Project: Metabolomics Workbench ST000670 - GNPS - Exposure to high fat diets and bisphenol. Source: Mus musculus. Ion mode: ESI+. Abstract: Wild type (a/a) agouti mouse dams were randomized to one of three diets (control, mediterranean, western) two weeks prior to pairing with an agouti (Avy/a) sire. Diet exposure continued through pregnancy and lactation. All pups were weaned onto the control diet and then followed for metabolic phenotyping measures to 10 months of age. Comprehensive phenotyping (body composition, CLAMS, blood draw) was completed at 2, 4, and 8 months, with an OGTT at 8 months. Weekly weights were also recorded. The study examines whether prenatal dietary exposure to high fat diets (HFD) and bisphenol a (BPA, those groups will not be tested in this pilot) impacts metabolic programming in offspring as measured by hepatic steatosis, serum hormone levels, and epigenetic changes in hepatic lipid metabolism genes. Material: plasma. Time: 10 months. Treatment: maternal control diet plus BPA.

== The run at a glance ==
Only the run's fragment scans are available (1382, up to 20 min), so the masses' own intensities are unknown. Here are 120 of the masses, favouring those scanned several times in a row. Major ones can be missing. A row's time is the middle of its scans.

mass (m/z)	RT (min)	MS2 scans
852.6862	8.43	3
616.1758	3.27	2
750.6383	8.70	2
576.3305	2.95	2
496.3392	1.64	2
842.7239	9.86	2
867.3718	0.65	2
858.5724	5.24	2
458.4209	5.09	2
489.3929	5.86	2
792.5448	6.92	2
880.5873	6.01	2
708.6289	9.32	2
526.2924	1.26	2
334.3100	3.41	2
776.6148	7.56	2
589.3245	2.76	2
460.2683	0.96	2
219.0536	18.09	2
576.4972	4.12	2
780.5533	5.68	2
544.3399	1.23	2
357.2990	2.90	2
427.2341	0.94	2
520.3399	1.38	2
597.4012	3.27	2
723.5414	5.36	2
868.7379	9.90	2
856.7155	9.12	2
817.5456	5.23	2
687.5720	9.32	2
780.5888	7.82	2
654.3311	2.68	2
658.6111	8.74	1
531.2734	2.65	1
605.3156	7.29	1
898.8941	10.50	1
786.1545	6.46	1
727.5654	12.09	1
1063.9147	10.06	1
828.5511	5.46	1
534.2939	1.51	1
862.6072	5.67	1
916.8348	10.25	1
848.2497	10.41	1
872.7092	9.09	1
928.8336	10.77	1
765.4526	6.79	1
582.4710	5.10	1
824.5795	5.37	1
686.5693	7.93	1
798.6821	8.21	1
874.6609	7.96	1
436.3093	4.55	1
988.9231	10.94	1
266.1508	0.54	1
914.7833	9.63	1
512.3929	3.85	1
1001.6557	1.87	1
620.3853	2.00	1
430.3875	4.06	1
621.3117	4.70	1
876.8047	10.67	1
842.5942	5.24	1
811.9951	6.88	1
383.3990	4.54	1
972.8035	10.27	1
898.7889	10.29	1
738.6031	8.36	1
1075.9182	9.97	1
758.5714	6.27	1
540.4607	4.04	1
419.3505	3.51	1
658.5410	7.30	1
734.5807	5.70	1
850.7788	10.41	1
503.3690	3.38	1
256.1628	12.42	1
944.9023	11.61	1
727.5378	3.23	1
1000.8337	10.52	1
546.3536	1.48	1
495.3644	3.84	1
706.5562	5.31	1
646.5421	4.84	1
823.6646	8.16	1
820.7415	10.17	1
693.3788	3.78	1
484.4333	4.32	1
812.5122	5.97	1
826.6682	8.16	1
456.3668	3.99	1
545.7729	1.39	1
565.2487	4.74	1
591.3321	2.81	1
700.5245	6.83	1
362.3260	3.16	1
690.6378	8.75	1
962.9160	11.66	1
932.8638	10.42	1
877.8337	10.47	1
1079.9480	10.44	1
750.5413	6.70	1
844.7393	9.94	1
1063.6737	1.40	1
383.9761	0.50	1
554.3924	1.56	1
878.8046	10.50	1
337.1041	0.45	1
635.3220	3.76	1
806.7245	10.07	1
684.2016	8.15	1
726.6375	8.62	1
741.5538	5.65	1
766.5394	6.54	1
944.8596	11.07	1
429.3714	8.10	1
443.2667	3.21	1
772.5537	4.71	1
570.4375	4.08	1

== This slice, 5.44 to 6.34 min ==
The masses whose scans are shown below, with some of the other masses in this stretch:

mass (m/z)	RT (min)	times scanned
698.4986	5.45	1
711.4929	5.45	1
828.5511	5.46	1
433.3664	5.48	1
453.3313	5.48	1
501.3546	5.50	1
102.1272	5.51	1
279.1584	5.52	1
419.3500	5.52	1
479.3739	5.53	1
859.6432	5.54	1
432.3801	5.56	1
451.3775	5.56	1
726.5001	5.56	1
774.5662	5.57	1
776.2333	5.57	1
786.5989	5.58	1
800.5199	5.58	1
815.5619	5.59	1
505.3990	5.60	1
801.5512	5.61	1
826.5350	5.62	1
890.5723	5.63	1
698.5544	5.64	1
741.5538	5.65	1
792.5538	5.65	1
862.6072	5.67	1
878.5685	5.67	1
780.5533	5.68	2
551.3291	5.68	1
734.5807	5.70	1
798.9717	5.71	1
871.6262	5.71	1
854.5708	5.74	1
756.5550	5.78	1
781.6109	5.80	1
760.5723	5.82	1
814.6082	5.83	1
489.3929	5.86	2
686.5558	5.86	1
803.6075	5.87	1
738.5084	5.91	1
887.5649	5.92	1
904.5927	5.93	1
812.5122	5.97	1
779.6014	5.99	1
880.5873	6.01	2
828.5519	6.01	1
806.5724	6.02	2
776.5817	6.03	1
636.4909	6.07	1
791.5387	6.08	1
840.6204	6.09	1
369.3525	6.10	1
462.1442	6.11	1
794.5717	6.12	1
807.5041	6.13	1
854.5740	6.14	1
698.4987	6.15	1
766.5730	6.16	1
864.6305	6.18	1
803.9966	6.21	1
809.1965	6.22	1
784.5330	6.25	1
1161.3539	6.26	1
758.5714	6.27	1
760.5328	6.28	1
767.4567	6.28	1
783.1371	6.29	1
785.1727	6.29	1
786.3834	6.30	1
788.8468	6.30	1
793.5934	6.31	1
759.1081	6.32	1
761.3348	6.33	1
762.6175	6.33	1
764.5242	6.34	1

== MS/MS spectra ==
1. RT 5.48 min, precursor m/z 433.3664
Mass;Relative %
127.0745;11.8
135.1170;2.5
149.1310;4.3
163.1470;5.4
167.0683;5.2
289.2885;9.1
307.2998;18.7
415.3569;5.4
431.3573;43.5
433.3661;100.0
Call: Precursor loses H2O to 415.3569. Fragments with one fitting formula: 135.1170 C10H15+.

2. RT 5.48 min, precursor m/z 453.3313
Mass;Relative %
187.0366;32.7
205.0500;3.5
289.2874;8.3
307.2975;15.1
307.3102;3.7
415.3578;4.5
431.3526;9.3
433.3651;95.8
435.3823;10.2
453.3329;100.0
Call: Tentative composition C28H46NaO3+. This ion alone may not settle the call.

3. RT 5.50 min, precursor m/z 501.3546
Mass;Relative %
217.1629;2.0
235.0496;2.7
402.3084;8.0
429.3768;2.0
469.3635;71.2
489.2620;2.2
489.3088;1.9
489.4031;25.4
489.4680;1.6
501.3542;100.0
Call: The ion is C29H50NaO5+. This ion alone may not settle the call.

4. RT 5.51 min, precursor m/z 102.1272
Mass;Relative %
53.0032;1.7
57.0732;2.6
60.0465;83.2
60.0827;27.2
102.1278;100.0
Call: Tentative composition C6H16N+.

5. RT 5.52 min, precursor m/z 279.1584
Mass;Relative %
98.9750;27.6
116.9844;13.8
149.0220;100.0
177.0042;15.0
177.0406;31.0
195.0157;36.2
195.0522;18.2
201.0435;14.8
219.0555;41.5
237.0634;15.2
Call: Likely formula C16H22O4 ([M+H]+, ion C16H23O4+). Some main peaks are unassigned, so the spectrum may be mixed.

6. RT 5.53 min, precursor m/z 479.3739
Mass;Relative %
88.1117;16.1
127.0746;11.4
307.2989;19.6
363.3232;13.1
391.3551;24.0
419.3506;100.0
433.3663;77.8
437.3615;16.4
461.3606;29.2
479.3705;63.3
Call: Likely formula C29H50O5 ([M+H]+, ion C29H51O5+). Estimated probability 0.80.
Peak formulas, by exact mass: 127.0746 = C7H11O2+; 307.2989 = C21H39O+; 363.3232 = C24H43O2+; 391.3551 = C26H47O2+ (loss of C3H4O3); 419.3506 = C27H47O3+ (loss of C2H4O2); 433.3663 = C28H49O3+ (loss of CH2O2); 437.3615 = C27H49O4+ (loss of C2H2O); 461.3606 = C29H49O4+ (loss of H2O); 479.3705 = C29H51O5+ precursor

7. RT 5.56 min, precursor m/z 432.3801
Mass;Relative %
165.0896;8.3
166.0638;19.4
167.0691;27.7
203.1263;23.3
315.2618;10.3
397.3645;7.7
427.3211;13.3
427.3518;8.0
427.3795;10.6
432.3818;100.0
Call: Unknown.

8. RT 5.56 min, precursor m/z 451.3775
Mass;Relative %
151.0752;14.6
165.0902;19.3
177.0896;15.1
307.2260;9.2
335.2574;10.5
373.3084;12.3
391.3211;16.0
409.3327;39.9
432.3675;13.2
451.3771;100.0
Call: Tentative formulas, best first: C28H51O4+, score 0.46.

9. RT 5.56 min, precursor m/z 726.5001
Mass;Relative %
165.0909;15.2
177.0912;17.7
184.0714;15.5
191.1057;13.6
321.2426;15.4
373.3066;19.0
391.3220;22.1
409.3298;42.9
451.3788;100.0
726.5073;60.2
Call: Tentatively the lipid PC 30:1 (C38H74NO8P, [M+Na]+). This ion alone may not settle the call. Estimated probability 0.69.
Peak formulas, by exact mass: 165.0909 = C10H13O2+; 177.0912 = C11H13O2+; 391.3220 = C25H43O3+; 726.5073 = C38H74NNaO8P+ precursor

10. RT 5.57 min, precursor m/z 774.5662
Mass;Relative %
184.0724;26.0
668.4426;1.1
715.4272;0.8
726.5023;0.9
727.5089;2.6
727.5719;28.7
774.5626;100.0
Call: Tentative composition C42H81NO9P+.

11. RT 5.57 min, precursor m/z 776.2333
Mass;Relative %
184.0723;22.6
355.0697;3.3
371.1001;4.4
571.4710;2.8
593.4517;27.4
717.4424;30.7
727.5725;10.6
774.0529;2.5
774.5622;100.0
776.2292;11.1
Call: Reads as siloxane background ion. This scan alone may not settle the call. Estimated probability 0.93.

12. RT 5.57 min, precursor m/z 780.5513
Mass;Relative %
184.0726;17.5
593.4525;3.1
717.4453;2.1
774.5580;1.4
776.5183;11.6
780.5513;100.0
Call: [M+H]+ of PC 36:5, C44H78NO8P (rule-based lipid annotation).
Peak formulas, by exact mass: 184.0726 = C5H15NO4P+; 593.4525 = C32H66O7P+; 780.5513 = C44H79NO8P+ precursor

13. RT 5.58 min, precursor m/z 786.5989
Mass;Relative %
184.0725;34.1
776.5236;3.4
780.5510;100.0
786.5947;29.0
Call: Tentative composition C44H85NO8P+. This scan alone may not settle the call. Some main peaks are unassigned, so the spectrum may be mixed.

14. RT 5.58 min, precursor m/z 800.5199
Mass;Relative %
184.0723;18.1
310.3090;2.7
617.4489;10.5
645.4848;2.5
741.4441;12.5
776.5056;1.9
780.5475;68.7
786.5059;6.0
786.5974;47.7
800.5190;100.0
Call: Tentative composition C44H76NNaO8P+. This scan alone may not settle the call.

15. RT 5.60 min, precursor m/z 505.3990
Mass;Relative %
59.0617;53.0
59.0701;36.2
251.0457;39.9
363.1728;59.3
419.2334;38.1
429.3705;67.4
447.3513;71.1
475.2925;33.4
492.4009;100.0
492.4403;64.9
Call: Fragments with one fitting formula: 59.0617 C2H7N2+.

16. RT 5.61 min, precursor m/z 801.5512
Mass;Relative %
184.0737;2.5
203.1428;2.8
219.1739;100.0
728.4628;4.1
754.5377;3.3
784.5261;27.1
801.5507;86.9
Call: Tentatively Irganox 3114, CC(C)(C)c1cc(Cn2c(=O)n(Cc3cc(C(C)(C)C)c(O)c(C(C)(C)C)c3)c(=O)n(Cc3cc(C(C)(C)C)c(O)c(C(C)(C)C)c3)c2=O)cc(C(C)(C)C)c1O (C48H69N3O6, [M+NH4]+). Estimated probability 0.66. Likely class: Benzene and substituted derivatives.
Peak formulas, by exact mass: 219.1739 = C15H23O+; 728.4628 = C44H62N3O6+ (loss of C4H11N); 784.5261 = C48H70N3O6+ (loss of NH3); 801.5507 = C48H73N4O6+ precursor
Chance of each structure for C48H69N3O6 [M+NH4]+: 66% Irganox 3114, CC(C)(C)c1cc(Cn2c(=O)n(Cc3cc(C(C)(C)C)c(O)c(C(C)(C)C)c3)c(=O)n(Cc3cc(C(C)(C)C)c(O)c(C(C)(C)C)c3)c2=O)cc(C(C)(C)C)c1O; 34% none of these

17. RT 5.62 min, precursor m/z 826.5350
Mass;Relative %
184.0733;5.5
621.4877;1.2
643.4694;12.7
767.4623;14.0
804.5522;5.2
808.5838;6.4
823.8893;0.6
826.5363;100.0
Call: Likely formula C46H78NO8P ([M+Na]+, ion C46H78NNaO8P+). Estimated probability 0.97. Likely class: Glycerophospholipids.
Peak formulas, by exact mass: 767.4623 = C43H69NaO8P+ (loss of C3H9N); 826.5363 = C46H78NNaO8P+ precursor

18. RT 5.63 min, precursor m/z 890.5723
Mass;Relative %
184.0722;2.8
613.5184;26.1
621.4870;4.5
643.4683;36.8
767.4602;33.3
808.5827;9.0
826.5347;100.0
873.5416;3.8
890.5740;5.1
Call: Tentative composition C46H85NO13P+. This scan alone may not settle the call. Estimated probability 0.78.
Peak formulas, by exact mass: 613.5184 = C40H69O4+; 643.4683 = C36H68O7P+; 890.5740 = C46H85NO13P+ precursor

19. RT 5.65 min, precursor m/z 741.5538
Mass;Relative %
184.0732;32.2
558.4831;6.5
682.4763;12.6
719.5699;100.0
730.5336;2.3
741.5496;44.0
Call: Tentative composition C39H79N2NaO7P+. Some main peaks are unassigned, so the spectrum may be mixed.

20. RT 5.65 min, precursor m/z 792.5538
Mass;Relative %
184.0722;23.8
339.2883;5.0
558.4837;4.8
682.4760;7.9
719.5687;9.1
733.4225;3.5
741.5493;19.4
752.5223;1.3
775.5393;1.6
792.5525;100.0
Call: Tentative composition C45H79NO8P+. Estimated probability 0.71.
Peak formulas, by exact mass: 184.0722 = C5H15NO4P+; 339.2883 = C21H39O3+; 682.4760 = C38H69NO7P+; 752.5223 = C42H75NO8P+ (loss of C3H4); 792.5525 = C45H79NO8P+ precursor

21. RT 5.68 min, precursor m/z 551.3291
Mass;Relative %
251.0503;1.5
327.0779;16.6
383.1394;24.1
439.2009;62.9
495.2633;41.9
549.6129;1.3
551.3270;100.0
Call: Tentatively bis(2,4-ditert-butylphenyl) phenyl phosphate, CC(C)(C)c1ccc(OP(=O)(Oc2ccccc2)Oc2ccc(C(C)(C)C)cc2C(C)(C)C)c(C(C)(C)C)c1 (C34H47O4P, [M+H]+). Estimated probability 0.55. Likely class: Organic phosphoric acids and derivatives.
Peak formulas, by exact mass: 327.0779 = C18H16O4P+; 383.1394 = C22H24O4P+; 439.2009 = C26H32O4P+; 495.2633 = C30H40O4P+ (loss of C4H8); 551.3270 = C34H48O4P+ precursor
Chance of each structure for C34H47O4P [M+H]+: 55% bis(2,4-ditert-butylphenyl) phenyl phosphate, CC(C)(C)c1ccc(OP(=O)(Oc2ccccc2)Oc2ccc(C(C)(C)C)cc2C(C)(C)C)c(C(C)(C)C)c1; 45% none of these

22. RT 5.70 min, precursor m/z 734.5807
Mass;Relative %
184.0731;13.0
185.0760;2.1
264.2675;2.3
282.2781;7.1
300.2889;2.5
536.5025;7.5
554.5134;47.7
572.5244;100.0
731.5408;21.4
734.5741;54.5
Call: Likely formula C40H79NO10 ([M+H]+, ion C40H80NO10+). This scan alone may not settle the call. Estimated probability 0.81.
Peak formulas, by exact mass: 282.2781 = C18H36NO+; 536.5025 = C34H66NO3+; 554.5134 = C34H68NO4+; 572.5244 = C34H70NO5+; 734.5741 = C40H80NO10+ precursor

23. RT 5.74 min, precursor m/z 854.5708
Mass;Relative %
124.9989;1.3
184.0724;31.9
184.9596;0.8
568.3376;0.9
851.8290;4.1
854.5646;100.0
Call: [M+H]+ of PC 42:10, C50H80NO8P (rule-based lipid annotation).
Peak formulas, by exact mass: 124.9989 = C2H6O4P+; 184.0724 = C5H15NO4P+; 854.5646 = C50H81NO8P+ precursor

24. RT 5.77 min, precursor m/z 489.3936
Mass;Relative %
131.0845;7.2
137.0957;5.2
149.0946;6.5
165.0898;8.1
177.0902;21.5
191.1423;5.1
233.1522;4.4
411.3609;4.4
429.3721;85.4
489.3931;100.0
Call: The ion is C31H53O4+. Estimated probability 0.98.
Peak formulas, by exact mass: 131.0845 = C10H11+; 137.0957 = C9H13O+; 149.0946 = C10H13O+; 165.0898 = C10H13O2+; 177.0902 = C11H13O2+; 191.1423 = C13H19O+; 233.1522 = C15H21O2+; 411.3609 = C29H47O+ (loss of C2H6O3); 429.3721 = C29H49O2+ (loss of C2H4O2); 489.3931 = C31H53O4+ precursor

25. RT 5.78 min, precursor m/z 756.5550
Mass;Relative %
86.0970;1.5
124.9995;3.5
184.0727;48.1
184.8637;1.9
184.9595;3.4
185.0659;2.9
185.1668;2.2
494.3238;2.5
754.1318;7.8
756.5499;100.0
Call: PC 34:3, C42H78NO8P, [M+H]+; phosphatidylcholine by its class-specific fragments.
Peak formulas, by exact mass: 124.9995 = C2H6O4P+; 184.0727 = C5H15NO4P+; 494.3238 = C24H49NO7P+; 756.5499 = C42H79NO8P+ precursor

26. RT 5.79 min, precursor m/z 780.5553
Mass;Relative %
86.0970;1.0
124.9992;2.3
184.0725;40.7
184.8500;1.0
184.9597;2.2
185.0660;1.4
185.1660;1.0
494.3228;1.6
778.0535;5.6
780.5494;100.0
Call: [M+H]+ of PC 36:5, C44H78NO8P (rule-based lipid annotation).
Peak formulas, by exact mass: 124.9992 = C2H6O4P+; 184.0725 = C5H15NO4P+; 780.5494 = C44H79NO8P+ precursor

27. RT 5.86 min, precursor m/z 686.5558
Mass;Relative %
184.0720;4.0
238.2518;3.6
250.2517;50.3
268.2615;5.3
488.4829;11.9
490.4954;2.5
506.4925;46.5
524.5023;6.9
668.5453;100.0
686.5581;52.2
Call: Tentatively the lipid HexCer 33:1;O2 (C39H75NO8, [M+H]+). Estimated probability 0.57.
Peak formulas, by exact mass: 250.2517 = C17H32N+; 268.2615 = C17H34NO+; 488.4829 = C33H62NO+; 506.4925 = C33H64NO2+; 524.5023 = C33H66NO3+; 668.5453 = C39H74NO7+ (loss of H2O); 686.5581 = C39H76NO8+ precursor

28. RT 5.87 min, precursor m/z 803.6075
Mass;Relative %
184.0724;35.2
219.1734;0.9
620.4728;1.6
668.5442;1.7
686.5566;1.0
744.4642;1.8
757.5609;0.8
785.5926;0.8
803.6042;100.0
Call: Tentatively the lipid SM 42:7;O2 (C47H83N2O6P, [M+H]+). Estimated probability 0.64.
Peak formulas, by exact mass: 184.0724 = C5H15NO4P+; 668.5442 = C46H70NO2+; 803.6042 = C47H84N2O6P+ precursor

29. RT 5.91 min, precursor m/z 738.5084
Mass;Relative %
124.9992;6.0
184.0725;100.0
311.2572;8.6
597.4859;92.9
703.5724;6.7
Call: The ion is C41H73NO8P+. Estimated probability 0.99. Likely class: Glycerophospholipids.
Peak formulas, by exact mass: 124.9992 = C2H6O4P+; 184.0725 = C5H15NO4P+; 311.2572 = C19H35O3+; 597.4859 = C39H65O4+

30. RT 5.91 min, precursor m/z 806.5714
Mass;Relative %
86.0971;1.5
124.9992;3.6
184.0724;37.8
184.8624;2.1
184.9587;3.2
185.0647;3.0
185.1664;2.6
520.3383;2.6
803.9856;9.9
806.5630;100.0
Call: [M+H]+ of PC 38:6, C46H80NO8P (rule-based lipid annotation). Sum composition; the individual chains are not resolved.
Peak formulas, by exact mass: 86.0971 = C5H12N+; 124.9992 = C2H6O4P+; 184.0724 = C5H15NO4P+; 520.3383 = C26H51NO7P+; 806.5630 = C46H81NO8P+ precursor

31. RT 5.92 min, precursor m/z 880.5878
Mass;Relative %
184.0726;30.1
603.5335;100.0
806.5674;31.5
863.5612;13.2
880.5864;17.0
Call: Tentative composition C45H87NO13P+. This scan alone may not settle the call. Estimated probability 0.89.
Peak formulas, by exact mass: 184.0726 = C5H15NO4P+; 603.5335 = C39H71O4+; 863.5612 = C45H84O13P+ (loss of NH3); 880.5864 = C45H87NO13P+ precursor

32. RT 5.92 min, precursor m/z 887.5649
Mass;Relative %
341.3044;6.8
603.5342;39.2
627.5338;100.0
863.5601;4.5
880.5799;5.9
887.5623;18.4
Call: Tentatively the lipid PI 38:4 (C47H83O13P, [M+H]+). Estimated probability 0.63.
Peak formulas, by exact mass: 341.3044 = C21H41O3+; 603.5342 = C39H71O4+; 627.5338 = C41H71O4+; 887.5623 = C47H84O13P+ precursor

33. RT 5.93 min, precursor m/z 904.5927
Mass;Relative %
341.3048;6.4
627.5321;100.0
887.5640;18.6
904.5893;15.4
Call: Elutes with scan 32, and the two masses fit one molecule, C47H83O13P, as [M+H]+ there and [M+NH4]+ here. So this ion is probably C47H87NO13P+.
Peak formulas, by exact mass: 341.3048 = C21H41O3+; 627.5321 = C41H71O4+; 887.5640 = C47H84O13P+ (loss of NH3); 904.5893 = C47H87NO13P+ precursor

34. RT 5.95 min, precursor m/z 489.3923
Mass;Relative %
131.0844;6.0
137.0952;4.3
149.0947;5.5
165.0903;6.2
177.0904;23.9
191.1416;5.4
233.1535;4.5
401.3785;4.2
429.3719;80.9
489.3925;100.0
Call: The ion is C31H53O4+. Estimated probability 0.98.
Peak formulas, by exact mass: 131.0844 = C10H11+; 137.0952 = C9H13O+; 149.0947 = C10H13O+; 165.0903 = C10H13O2+; 177.0904 = C11H13O2+; 191.1416 = C13H19O+; 233.1535 = C15H21O2+; 401.3785 = C28H49O+ (loss of C3H4O3); 429.3719 = C29H49O2+ (loss of C2H4O2); 489.3925 = C31H53O4+ precursor

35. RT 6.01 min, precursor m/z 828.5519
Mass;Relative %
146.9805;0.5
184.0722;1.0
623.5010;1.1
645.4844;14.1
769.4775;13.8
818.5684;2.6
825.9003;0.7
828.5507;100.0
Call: Likely formula C46H80NO8P ([M+Na]+, ion C46H80NNaO8P+). Estimated probability 0.92. Likely class: Glycerophospholipids.
Peak formulas, by exact mass: 769.4775 = C43H71NaO8P+ (loss of C3H9N); 828.5507 = C46H80NNaO8P+ precursor

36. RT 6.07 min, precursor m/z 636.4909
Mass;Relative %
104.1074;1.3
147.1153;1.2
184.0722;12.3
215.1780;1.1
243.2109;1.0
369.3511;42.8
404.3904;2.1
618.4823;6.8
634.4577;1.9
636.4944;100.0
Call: Tentative formulas, best first: C36H66N3O6+, score 0.10. Precursor loses H2O to 618.4823.

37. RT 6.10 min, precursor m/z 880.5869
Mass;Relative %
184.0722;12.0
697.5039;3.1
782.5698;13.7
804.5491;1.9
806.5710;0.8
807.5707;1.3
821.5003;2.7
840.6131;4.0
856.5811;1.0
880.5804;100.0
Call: Tentative composition C45H87NO13P+. This scan alone may not settle the call. Estimated probability 0.61.
Peak formulas, by exact mass: 184.0722 = C5H15NO4P+; 807.5707 = C43H84O11P+ (loss of C2H3NO2); 880.5804 = C45H87NO13P+ precursor

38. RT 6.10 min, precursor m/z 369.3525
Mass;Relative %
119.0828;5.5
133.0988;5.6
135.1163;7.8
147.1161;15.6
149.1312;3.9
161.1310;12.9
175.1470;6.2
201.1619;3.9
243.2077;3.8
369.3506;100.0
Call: The ion is C27H45+. Estimated probability 1.00. Likely class: Steroids and steroid derivatives.
Peak formulas, by exact mass: 135.1163 = C10H15+; 147.1161 = C11H15+; 149.1312 = C11H17+; 161.1310 = C12H17+; 175.1470 = C13H19+; 201.1619 = C15H21+; 369.3506 = C27H45+ precursor

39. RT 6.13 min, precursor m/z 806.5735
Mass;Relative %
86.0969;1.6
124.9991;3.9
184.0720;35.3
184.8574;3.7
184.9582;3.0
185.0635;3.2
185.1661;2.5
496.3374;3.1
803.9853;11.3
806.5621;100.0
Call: Lipid: PC 38:6 (C46H80NO8P, [M+H]+).
Peak formulas, by exact mass: 86.0969 = C5H12N+; 124.9991 = C2H6O4P+; 184.0720 = C5H15NO4P+; 806.5621 = C46H81NO8P+ precursor

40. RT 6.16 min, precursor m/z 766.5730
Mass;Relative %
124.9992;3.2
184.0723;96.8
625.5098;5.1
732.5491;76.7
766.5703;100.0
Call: ether phosphatidylcholine; PC O-36:5; C44H80NO7P; [M+H]+.
Peak formulas, by exact mass: 184.0723 = C5H15NO4P+; 766.5703 = C44H81NO7P+ precursor

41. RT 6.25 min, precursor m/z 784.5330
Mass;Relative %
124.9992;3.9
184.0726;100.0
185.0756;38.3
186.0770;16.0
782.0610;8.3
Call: Tentatively the lipid PC 34:6;O (C42H72NO9P, [M+NH4]+). The selected precursor is its M+1 isotope peak. Estimated probability 0.60.

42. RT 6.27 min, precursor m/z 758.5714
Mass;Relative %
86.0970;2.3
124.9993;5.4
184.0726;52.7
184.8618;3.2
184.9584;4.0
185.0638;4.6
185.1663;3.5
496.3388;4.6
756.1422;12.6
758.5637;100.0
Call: Level 3: PC 34:2 | C42H80NO8P | [M+H]+.
Peak formulas, by exact mass: 86.0970 = C5H12N+; 124.9993 = C2H6O4P+; 184.0726 = C5H15NO4P+; 496.3388 = C24H51NO7P+; 758.5637 = C42H81NO8P+ precursor

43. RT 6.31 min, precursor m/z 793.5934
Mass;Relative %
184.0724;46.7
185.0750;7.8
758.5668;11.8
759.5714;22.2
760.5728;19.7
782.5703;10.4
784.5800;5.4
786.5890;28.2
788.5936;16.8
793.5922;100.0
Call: Tentative composition C46H83NO7P+. The selected precursor is its M+1 isotope peak.

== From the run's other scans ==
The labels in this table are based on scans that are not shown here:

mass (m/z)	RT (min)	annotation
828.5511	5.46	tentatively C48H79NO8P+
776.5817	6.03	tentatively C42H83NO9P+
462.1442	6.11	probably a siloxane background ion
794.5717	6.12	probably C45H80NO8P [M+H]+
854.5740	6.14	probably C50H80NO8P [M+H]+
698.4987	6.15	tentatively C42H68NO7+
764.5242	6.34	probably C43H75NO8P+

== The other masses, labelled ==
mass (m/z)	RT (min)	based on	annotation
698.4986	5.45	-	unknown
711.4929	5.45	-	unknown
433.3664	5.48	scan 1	unknown
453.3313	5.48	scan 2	tentatively C28H46NaO3+
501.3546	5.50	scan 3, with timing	probably [M+Na]+ of the molecule that gives 479.3739 (C29H50O5)
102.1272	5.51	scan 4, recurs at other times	tentatively C6H16N+ (perhaps background, or a peak's tail)
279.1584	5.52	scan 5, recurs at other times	probably C16H22O4 [M+H]+ (the spectrum may be mixed) (perhaps background, or a peak's tail)
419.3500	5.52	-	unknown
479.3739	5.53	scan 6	probably C29H50O5 [M+H]+
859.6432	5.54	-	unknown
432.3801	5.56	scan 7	unknown
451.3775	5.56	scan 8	unknown
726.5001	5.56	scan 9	tentatively PC 30:1, C38H74NO8P [M+Na]+
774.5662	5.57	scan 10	tentatively C42H81NO9P+
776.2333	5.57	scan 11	probably a siloxane background ion
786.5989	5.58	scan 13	tentatively C44H85NO8P+ (the spectrum may be mixed)
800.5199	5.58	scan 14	tentatively C44H76NNaO8P+
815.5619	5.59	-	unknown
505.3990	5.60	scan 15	unknown
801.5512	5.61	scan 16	tentatively Irganox 3114, C48H69N3O6 [M+NH4]+, usually a lab contaminant
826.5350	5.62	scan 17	probably C46H78NO8P [M+Na]+
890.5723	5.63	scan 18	tentatively C46H85NO13P+
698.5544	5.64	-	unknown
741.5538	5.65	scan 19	tentatively C39H79N2NaO7P+ (the spectrum may be mixed)
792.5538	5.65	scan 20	tentatively C45H79NO8P+
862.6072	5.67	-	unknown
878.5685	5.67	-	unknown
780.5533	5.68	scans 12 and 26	PC 36:5, C44H78NO8P [M+H]+
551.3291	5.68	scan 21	tentatively bis(2,4-ditert-butylphenyl) phenyl phosphate, C34H47O4P [M+H]+, usually a lab contaminant
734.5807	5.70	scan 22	probably C40H79NO10 [M+H]+
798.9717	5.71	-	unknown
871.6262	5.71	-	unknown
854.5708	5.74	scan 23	PC 42:10, C50H80NO8P [M+H]+
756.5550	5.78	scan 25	PC 34:3, C42H78NO8P [M+H]+
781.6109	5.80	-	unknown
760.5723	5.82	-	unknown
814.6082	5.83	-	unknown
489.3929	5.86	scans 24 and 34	C31H53O4+
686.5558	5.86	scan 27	tentatively HexCer 33:1;O2, C39H75NO8 [M+H]+
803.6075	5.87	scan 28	tentatively SM 42:7;O2, C47H83N2O6P [M+H]+
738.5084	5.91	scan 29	C41H73NO8P+
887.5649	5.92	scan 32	tentatively PI 38:4, C47H83O13P [M+H]+
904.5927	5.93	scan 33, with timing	probably [M+NH4]+ of the molecule that gives 887.5649 (tentatively PI 38:4)
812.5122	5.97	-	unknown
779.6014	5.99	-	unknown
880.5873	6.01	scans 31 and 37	tentatively C45H87NO13P+
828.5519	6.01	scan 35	probably C46H80NO8P [M+Na]+
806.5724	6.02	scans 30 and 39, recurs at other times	PC 38:6, C46H80NO8P [M+H]+ (perhaps background, or a peak's tail)
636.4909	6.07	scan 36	unknown
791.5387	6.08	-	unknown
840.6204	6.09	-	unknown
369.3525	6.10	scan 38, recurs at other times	C27H45+ (perhaps background, or a peak's tail)
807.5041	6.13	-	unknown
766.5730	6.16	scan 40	PC O-36:5, C44H80NO7P [M+H]+
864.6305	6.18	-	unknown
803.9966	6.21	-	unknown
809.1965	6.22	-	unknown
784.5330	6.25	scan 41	perhaps an isotope peak of C42H76N2O9P+
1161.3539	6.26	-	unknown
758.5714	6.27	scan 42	PC 34:2, C42H80NO8P [M+H]+
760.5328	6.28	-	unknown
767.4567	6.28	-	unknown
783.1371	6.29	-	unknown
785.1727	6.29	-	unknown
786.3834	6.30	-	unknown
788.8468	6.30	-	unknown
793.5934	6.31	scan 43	perhaps an isotope peak of C46H83NO7P+
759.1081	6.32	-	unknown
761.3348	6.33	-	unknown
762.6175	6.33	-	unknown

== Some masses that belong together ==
- At 5.53 min, 2 masses probably come from one molecule, C29H50O5: 479.3739 [M+H]+ and 501.3546 [M+Na]+.
- At 5.92 min, 2 masses probably come from one molecule, tentatively PI 38:4 (C47H83O13P): 887.5649 [M+H]+ and 904.5927 [M+NH4]+.